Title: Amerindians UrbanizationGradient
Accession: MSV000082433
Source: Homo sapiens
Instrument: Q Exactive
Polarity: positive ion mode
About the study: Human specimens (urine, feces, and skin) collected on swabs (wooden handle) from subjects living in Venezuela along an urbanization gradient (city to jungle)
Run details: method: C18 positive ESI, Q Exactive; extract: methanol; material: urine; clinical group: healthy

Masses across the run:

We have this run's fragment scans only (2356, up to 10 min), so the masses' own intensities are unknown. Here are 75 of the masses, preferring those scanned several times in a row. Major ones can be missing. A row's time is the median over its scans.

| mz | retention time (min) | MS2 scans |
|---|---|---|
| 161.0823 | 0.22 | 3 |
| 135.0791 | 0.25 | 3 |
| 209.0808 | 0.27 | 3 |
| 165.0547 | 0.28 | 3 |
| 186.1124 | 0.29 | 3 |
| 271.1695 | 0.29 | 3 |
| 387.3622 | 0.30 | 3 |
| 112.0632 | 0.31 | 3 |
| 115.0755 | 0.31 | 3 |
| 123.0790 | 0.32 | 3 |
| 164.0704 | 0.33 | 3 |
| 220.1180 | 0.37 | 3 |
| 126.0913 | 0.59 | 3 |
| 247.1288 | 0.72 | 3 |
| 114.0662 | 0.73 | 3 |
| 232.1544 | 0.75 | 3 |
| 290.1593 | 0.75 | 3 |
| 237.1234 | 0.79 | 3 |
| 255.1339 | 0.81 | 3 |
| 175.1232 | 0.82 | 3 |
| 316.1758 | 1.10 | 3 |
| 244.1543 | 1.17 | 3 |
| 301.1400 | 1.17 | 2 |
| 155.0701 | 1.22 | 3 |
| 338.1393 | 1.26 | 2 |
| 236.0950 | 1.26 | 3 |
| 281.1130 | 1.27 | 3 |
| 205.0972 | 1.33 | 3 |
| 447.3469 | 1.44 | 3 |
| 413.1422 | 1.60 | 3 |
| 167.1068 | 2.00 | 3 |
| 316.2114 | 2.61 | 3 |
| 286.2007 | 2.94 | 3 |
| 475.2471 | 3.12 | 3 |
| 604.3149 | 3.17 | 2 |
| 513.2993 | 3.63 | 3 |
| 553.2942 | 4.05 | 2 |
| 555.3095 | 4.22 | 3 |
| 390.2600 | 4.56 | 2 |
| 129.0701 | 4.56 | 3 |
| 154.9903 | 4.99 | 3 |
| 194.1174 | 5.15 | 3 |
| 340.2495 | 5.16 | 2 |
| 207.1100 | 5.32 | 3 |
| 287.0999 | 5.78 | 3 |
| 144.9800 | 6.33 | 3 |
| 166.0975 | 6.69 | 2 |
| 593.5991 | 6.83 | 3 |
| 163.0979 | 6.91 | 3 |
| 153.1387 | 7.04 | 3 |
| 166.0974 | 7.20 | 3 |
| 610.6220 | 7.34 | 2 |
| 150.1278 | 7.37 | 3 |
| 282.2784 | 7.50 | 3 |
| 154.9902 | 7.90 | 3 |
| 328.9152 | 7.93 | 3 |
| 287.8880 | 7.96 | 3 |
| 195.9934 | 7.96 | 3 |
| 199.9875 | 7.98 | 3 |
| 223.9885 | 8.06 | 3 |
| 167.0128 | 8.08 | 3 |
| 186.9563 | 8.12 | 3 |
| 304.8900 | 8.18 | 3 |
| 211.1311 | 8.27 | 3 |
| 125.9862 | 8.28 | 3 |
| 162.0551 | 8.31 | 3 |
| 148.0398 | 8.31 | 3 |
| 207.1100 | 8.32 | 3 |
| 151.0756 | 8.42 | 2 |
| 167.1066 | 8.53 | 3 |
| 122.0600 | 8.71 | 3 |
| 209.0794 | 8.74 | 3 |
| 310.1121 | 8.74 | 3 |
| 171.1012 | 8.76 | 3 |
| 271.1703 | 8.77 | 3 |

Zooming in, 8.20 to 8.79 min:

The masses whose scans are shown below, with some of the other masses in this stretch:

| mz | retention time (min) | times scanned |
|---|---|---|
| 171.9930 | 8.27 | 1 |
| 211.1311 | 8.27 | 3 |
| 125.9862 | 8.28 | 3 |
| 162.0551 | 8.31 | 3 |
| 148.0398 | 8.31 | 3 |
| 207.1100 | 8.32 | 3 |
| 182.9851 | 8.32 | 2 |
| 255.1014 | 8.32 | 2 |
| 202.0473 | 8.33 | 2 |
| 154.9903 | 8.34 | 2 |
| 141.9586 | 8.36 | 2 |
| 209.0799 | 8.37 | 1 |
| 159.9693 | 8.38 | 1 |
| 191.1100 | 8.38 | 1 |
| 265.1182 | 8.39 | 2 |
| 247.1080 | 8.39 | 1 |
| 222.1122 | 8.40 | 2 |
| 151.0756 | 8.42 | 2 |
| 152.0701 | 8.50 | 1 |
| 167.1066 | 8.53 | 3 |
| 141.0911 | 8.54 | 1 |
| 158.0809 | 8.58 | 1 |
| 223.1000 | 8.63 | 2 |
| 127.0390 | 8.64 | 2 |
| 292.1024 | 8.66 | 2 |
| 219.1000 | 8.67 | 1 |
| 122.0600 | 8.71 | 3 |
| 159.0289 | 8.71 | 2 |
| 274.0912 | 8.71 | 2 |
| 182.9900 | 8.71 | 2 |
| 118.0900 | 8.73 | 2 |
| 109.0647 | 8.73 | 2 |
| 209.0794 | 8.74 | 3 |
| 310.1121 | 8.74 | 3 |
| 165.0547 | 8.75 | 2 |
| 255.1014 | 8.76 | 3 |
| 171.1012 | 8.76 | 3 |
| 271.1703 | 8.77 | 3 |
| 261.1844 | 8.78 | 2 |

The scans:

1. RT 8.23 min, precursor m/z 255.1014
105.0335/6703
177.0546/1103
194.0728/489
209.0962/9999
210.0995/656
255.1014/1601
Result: Level 2: Ketoprofen | C16H14O3 | [M+H]+ | CC(C(=O)O)c1cccc(C(=O)c2ccccc2)c1.
Peaks:
- 255.1014 C16H15O3+ (precursor)
- 209.0962 C15H13O+ (loss of CH2O2)
- 177.0546 C10H9O3+ (*C(=O)c1cccc(C(C)C(=O)O)c1)
- 105.0335 C7H5O+ benzoyl

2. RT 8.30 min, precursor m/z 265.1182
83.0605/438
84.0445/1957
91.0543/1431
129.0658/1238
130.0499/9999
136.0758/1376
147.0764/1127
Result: Level 2: Phenylacetylglutamine | C13H16N2O4 | [M+H]+ | NC(=O)CCC(NC(=O)Cc1ccccc1)C(=O)O.
Peaks:
- 147.0764 C5H11N2O3+ (*NC(CCC(N)=O)C(=O)O)
- 136.0758 C8H10NO+ (*NC(=O)Cc1ccccc1)
- 130.0499 C5H8NO3+ (*C(CCC(N)=O)C(=O)O)
- 129.0658 C5H9N2O2+ (loss of C8H8O2)
- 91.0543 C7H7+ benzyl/tropylium
- 84.0445 C4H6NO+ (loss of C9H11NO3)
- 83.0605 C4H7N2+ (loss of C9H10O4)

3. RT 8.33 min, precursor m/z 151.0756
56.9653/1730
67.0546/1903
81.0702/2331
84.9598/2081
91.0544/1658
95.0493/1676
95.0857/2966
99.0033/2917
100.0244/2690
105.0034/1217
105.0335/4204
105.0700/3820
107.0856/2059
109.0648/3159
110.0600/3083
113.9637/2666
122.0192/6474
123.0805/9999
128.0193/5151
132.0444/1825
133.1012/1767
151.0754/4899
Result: The ion is C9H11O2+. May be an in-source fragment. (p = 1.00).
Peaks:
- 151.0754 C9H11O2+ (precursor)
- 123.0805 C8H11O+ (loss of CO)
- 109.0648 C7H9O+ (loss of C2H2O)
- 107.0856 C8H11+ (loss of CO2)
- 105.0700 C8H9+ (loss of CH2O2)
- 105.0335 C7H5O+ (loss of C2H6O)
- 95.0857 C7H11+ (loss of C2O2)
- 95.0493 C6H7O+ (loss of C3H4O)
- 91.0544 C7H7+ (loss of C2H4O2)
- 81.0702 C6H9+ (loss of C3H2O2)
- 67.0546 C5H7+ (loss of C4H4O2)

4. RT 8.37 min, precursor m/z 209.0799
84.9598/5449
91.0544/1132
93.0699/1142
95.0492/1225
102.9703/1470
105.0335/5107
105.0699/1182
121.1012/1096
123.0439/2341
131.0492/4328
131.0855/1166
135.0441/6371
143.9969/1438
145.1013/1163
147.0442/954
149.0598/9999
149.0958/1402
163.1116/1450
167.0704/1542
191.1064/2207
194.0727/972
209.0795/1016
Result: The ion is C11H13O4+. (p = 0.92).
Peaks:
- 209.0795 C11H13O4+ (precursor)
- 167.0704 C9H11O3+ (loss of C2H2O)
- 149.0598 C9H9O2+ (loss of C2H4O2)
- 147.0442 C9H7O2+ (loss of C2H6O2)
- 135.0441 C8H7O2+ (loss of C3H6O2)
- 131.0855 C10H11+ (loss of CH2O4)
- 131.0492 C9H7O+ (loss of C2H6O3)
- 123.0439 C7H7O2+ (loss of C4H6O2)
- 121.1012 C9H13+ (loss of C2O4)
- 105.0699 C8H9+ (loss of C3H4O4)
- 105.0335 C7H5O+ (loss of C4H8O3)
- 95.0492 C6H7O+ (loss of C5H6O3)
- 93.0699 C7H9+ (loss of C4H4O4)
- 91.0544 C7H7+ (loss of C4H6O4)

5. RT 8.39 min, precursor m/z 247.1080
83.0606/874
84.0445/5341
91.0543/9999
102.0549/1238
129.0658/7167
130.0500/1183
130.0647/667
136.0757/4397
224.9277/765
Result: C13H14N2O3, seen as [M+H]+. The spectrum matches Antineoplaston A10, O=C1CCC(NC(=O)Cc2ccccc2)C(=O)N1 (MSI level 2).
Peaks:
- 136.0757 C8H10NO+ (*NC(=O)Cc1ccccc1)
- 129.0658 C5H9N2O2+ (*NC1CCC(=O)NC1=O)
- 91.0543 C7H7+ benzyl/tropylium
- 84.0445 C4H6NO+ (loss of C9H9NO2)
- 83.0606 C4H7N2+ (loss of C9H8O3)

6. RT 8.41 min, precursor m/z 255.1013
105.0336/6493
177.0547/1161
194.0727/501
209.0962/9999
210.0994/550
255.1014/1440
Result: C16H14O3, seen as [M+H]+. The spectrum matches Ketoprofen, c1c(C(=O)c2ccccc2)cccc1C(C)C(=O)O (MSI level 2).
Peaks:
- 255.1014 C16H15O3+ (precursor)
- 209.0962 C15H13O+ (loss of CH2O2)
- 177.0547 C10H9O3+ (*C(=O)c1cccc(C(C)C(=O)O)c1)
- 105.0336 C7H5O+ benzoyl

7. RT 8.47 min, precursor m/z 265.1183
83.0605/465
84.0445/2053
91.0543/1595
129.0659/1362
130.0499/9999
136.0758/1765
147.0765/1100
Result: Level 2: Phenylacetylglutamine | C13H16N2O4 | [M+H]+ | NC(=O)CCC(NC(=O)Cc1ccccc1)C(=O)O.
Peaks:
- 147.0765 C5H11N2O3+ (*NC(CCC(N)=O)C(=O)O)
- 136.0758 C8H10NO+ (*NC(=O)Cc1ccccc1)
- 130.0499 C5H8NO3+ (*C(CCC(N)=O)C(=O)O)
- 129.0659 C5H9N2O2+ (loss of C8H8O2)
- 91.0543 C7H7+ benzyl/tropylium
- 84.0445 C4H6NO+ (loss of C9H11NO3)
- 83.0605 C4H7N2+ (loss of C9H10O4)

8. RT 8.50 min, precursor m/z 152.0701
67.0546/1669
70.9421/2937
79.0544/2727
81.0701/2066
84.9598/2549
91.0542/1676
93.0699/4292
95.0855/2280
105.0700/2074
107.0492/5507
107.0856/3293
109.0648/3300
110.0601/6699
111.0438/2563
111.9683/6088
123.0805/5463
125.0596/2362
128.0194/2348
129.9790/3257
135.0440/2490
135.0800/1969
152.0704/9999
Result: The ion is C8H10NO2+. (p = 1.00).
Peaks:
- 152.0704 C8H10NO2+ (precursor)
- 135.0440 C8H7O2+ (loss of NH3)
- 125.0596 C7H9O2+ (loss of HCN)
- 111.0438 C6H7O2+ (loss of C2H3N)
- 110.0601 C6H8NO+ (loss of C2H2O)
- 109.0648 C7H9O+ (loss of HNCO)
- 107.0492 C7H7O+ (loss of CH3NO)
- 93.0699 C7H9+ (loss of CHNO2)
- 91.0542 C7H7+ (loss of CH3NO2)
- 81.0701 C6H9+ (loss of C2HNO2)
- 79.0544 C6H7+ (loss of C2H3NO2)
- 67.0546 C5H7+ (loss of C3H3NO2)

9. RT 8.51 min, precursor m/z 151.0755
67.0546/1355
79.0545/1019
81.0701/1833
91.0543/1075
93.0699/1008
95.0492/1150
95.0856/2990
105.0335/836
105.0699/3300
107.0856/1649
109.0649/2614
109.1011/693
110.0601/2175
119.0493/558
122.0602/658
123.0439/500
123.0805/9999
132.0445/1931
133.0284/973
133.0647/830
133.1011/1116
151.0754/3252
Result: The ion is C9H11O2+. May be an in-source fragment. (p = 1.00).
Peaks:
- 151.0754 C9H11O2+ (precursor)
- 133.0647 C9H9O+ (loss of H2O)
- 123.0805 C8H11O+ (loss of CO)
- 123.0439 C7H7O2+ (loss of C2H4)
- 119.0493 C8H7O+ (loss of CH4O)
- 109.0649 C7H9O+ (loss of C2H2O)
- 107.0856 C8H11+ (loss of CO2)
- 105.0699 C8H9+ (loss of CH2O2)
- 105.0335 C7H5O+ (loss of C2H6O)
- 95.0856 C7H11+ (loss of C2O2)
- 95.0492 C6H7O+ (loss of C3H4O)
- 93.0699 C7H9+ (loss of C2H2O2)
- 91.0543 C7H7+ (loss of C2H4O2)
- 81.0701 C6H9+ (loss of C3H2O2)
- 79.0545 C6H7+ (loss of C3H4O2)
- 67.0546 C5H7+ (loss of C4H4O2)

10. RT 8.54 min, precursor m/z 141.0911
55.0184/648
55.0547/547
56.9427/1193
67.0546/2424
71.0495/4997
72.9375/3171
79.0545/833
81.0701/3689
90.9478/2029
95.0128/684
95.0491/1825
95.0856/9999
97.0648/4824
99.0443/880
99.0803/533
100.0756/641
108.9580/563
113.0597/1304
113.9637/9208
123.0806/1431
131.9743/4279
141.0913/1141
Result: The ion is C8H13O2+. (p = 1.00).
Peaks:
- 141.0913 C8H13O2+ (precursor)
- 123.0806 C8H11O+ (loss of H2O)
- 113.0597 C6H9O2+ (loss of C2H4)
- 99.0803 C6H11O+ (loss of C2H2O)
- 99.0443 C5H7O2+ (loss of C3H6)
- 97.0648 C6H9O+ (loss of C2H4O)
- 95.0856 C7H11+ (loss of CH2O2)
- 95.0491 C6H7O+ (loss of C2H6O)
- 81.0701 C6H9+ (loss of C2H4O2)
- 79.0545 C6H7+ (loss of C2H6O2)
- 71.0495 C4H7O+ (loss of C4H6O)
- 67.0546 C5H7+ (loss of C3H6O2)
- 55.0547 C4H7+ (loss of C4H6O2)
- 55.0184 C3H3O+ (loss of C5H10O)

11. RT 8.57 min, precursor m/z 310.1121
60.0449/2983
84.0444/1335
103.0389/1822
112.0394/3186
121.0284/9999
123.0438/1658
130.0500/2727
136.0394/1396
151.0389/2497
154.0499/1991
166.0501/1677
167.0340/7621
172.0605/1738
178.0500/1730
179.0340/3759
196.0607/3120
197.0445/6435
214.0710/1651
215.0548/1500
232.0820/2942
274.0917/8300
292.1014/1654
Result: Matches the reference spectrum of N-acetylneuraminate. Formula C11H19NO9, ion [M+H]+, structure CC(O)=NC1C(O)CC(O)(C(=O)O)OC1C(O)C(O)CO. Alternative with the same formula: Aceneuramic acid (CC(=O)NC(C(O)CC(=O)C(=O)O)C(O)C(O)C(O)CO).
Peaks:
- 292.1014 C11H18NO8+ (loss of H2O)
- 274.0917 C11H16NO7+ (loss of 2 H2O)
- 232.0820 C9H14NO6+ (loss of C2H6O3)
- 215.0548 C9H11O6+
- 214.0710 C9H12NO5+
- 197.0445 C9H9O5+
- 196.0607 C9H10NO4+
- 179.0340 C9H7O4+
- 178.0500 C9H8NO3+
- 172.0605 C7H10NO4+ (loss of C4H10O5)
- 167.0340 C8H7O4+
- 166.0501 C8H8NO3+
- 154.0499 C7H8NO3+
- 151.0389 C8H7O3+
- 136.0394 C7H6NO2+
- 130.0500 C5H8NO3+ (loss of C6H12O6)
- 123.0438 C7H7O2+
- 121.0284 C7H5O2+
- 112.0394 C5H6NO2+ (loss of C6H14O7)
- 103.0389 C4H7O3+
- 84.0444 C4H6NO+
- 60.0449 C2H6NO+

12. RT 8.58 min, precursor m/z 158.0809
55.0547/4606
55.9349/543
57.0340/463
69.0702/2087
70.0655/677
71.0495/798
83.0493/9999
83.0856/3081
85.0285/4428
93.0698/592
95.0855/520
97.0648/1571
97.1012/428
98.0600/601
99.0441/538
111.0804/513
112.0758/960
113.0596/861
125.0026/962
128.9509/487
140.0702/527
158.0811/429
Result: The ion is C7H12NO3+. (p = 1.00).
Peaks:
- 158.0811 C7H12NO3+ (precursor)
- 140.0702 C7H10NO2+ (loss of H2O)
- 113.0596 C6H9O2+ (loss of CH3NO)
- 112.0758 C6H10NO+ (loss of CH2O2)
- 99.0441 C5H7O2+ (loss of C2H5NO)
- 98.0600 C5H8NO+ (loss of C2H4O2)
- 97.0648 C6H9O+ (loss of CH3NO2)
- 85.0285 C4H5O2+ (loss of C3H7NO)
- 83.0856 C6H11+ (loss of CHNO3)
- 83.0493 C5H7O+ (loss of C2H5NO2)
- 71.0495 C4H7O+ (loss of C3H5NO2)
- 70.0655 C4H8N+ (loss of C3H4O3)
- 69.0702 C5H9+ (loss of C2H3NO3)
- 57.0340 C3H5O+ (loss of C4H7NO2)
- 55.0547 C4H7+ (loss of C3H5NO3)

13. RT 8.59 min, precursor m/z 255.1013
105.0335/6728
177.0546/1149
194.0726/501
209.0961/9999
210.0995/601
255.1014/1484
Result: C16H14O3, seen as [M+H]+. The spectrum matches Ketoprofen, CC(C(=O)O)c1cccc(C(=O)c2ccccc2)c1 (MSI level 2).
Peaks:
- 255.1014 C16H15O3+ (precursor)
- 209.0961 C15H13O+ (loss of CH2O2)
- 177.0546 C10H9O3+ (*C(=O)c1cccc(C(C)C(=O)O)c1)
- 105.0335 C7H5O+ benzoyl

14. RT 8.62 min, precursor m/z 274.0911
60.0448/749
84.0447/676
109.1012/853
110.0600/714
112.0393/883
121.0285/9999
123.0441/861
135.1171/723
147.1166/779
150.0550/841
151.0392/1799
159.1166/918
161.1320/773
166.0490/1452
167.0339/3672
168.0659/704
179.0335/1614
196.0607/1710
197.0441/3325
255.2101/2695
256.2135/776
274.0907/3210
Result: Appears at about the same time as scan 11, and the two masses fit one molecule, C11H19NO9, as [M+H]+ there and [M+H-2H2O]+ here. That would make the ion C11H16NO7+.
Peaks:
- 274.0907 C11H16NO7+ (precursor)
- 197.0441 C9H9O5+ (loss of C2H7NO2)
- 196.0607 C9H10NO4+ (loss of C2H6O3)
- 179.0335 C9H7O4+
- 168.0659 C8H10NO3+ (loss of C3H6O4)
- 167.0339 C8H7O4+ (loss of C3H9NO3)
- 166.0490 C8H8NO3+ (loss of C3H8O4)
- 151.0392 C8H7O3+ (loss of C3H9NO4)
- 150.0550 C8H8NO2+ (loss of C3H8O5)
- 123.0441 C7H7O2+ (loss of C4H9NO5)
- 121.0285 C7H5O2+ (loss of C4H11NO5)
- 112.0393 C5H6NO2+ (loss of C6H10O5)
- 110.0600 C6H8NO+ (loss of C5H8O6)
- 109.1012 C8H13+ (loss of C3H3NO7)
- 84.0447 C4H6NO+ (loss of C7H10O6)
- 60.0448 C2H6NO+

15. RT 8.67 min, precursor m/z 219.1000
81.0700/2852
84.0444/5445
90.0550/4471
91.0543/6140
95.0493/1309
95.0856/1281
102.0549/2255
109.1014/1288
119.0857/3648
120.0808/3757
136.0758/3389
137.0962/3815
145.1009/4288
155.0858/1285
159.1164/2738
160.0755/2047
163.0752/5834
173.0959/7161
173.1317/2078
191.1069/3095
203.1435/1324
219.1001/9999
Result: Neutral losses: C2H2O3 to 145.1009. Fragments with one fitting formula: 159.1164 C12H15+, 155.0858 C12H11+, 145.1009 C11H13+, 137.0962 C9H13O+, 119.0857 C9H11+, 109.1014 C8H13+, 95.0856 C7H11+, 95.0493 C6H7O+, 91.0543 C7H7+, 84.0444 C4H6NO+, 81.0700 C6H9+.

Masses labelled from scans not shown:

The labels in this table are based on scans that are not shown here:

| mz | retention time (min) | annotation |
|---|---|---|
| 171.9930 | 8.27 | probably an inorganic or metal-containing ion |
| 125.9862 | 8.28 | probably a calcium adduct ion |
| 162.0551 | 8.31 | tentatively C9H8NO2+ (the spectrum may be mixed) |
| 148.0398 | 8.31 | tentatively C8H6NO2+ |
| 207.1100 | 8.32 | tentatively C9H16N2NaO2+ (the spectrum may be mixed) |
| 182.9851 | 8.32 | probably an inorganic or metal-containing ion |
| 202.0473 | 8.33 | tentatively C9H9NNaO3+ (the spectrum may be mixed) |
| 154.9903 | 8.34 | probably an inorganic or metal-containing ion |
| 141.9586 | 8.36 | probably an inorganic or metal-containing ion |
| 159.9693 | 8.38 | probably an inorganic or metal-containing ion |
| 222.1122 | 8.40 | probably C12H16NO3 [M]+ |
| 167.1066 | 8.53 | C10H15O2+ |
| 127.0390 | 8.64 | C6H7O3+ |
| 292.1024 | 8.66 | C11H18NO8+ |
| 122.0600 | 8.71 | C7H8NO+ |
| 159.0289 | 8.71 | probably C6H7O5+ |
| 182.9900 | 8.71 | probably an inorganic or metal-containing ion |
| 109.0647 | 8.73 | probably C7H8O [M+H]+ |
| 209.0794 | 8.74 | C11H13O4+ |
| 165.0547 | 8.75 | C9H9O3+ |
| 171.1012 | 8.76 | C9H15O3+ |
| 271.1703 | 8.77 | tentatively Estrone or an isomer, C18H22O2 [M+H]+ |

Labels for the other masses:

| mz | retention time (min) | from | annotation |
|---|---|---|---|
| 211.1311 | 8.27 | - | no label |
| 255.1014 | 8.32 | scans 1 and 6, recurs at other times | putatively Ketoprofen, C16H14O3 [M+H]+ (perhaps background, or a peak's tail) |
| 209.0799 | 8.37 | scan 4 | C11H13O4+ |
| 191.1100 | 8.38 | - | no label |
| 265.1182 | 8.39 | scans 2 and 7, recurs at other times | putatively Phenylacetylglutamine, C13H16N2O4 [M+H]+ (perhaps background, or a peak's tail) |
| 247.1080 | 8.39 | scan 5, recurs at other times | putatively Antineoplaston A10, C13H14N2O3 [M+H]+ (perhaps background, or a peak's tail) |
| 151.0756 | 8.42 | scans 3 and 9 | C9H11O2+ |
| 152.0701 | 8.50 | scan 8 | C8H10NO2+ |
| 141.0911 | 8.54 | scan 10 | C8H13O2+ |
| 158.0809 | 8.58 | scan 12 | C7H12NO3+ |
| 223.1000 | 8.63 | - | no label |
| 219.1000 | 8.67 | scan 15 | no label |
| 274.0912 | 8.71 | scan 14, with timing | probably [M+H-2H2O]+ of the molecule that gives 310.1121 (putatively N-acetylneuraminate or an isomer) |
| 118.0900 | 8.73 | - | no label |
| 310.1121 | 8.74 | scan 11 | putatively N-acetylneuraminate or an isomer, C11H19NO9 [M+H]+ |
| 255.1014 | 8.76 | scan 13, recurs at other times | putatively Ketoprofen, C16H14O3 [M+H]+ (perhaps background, or a peak's tail) |
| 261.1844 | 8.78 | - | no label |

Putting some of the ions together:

- At 8.74 min, 2 masses probably come from one molecule, putatively N-acetylneuraminate or an isomer (C11H19NO9): 310.1121 [M+H]+ and 274.0912 [M+H-2H2O]+.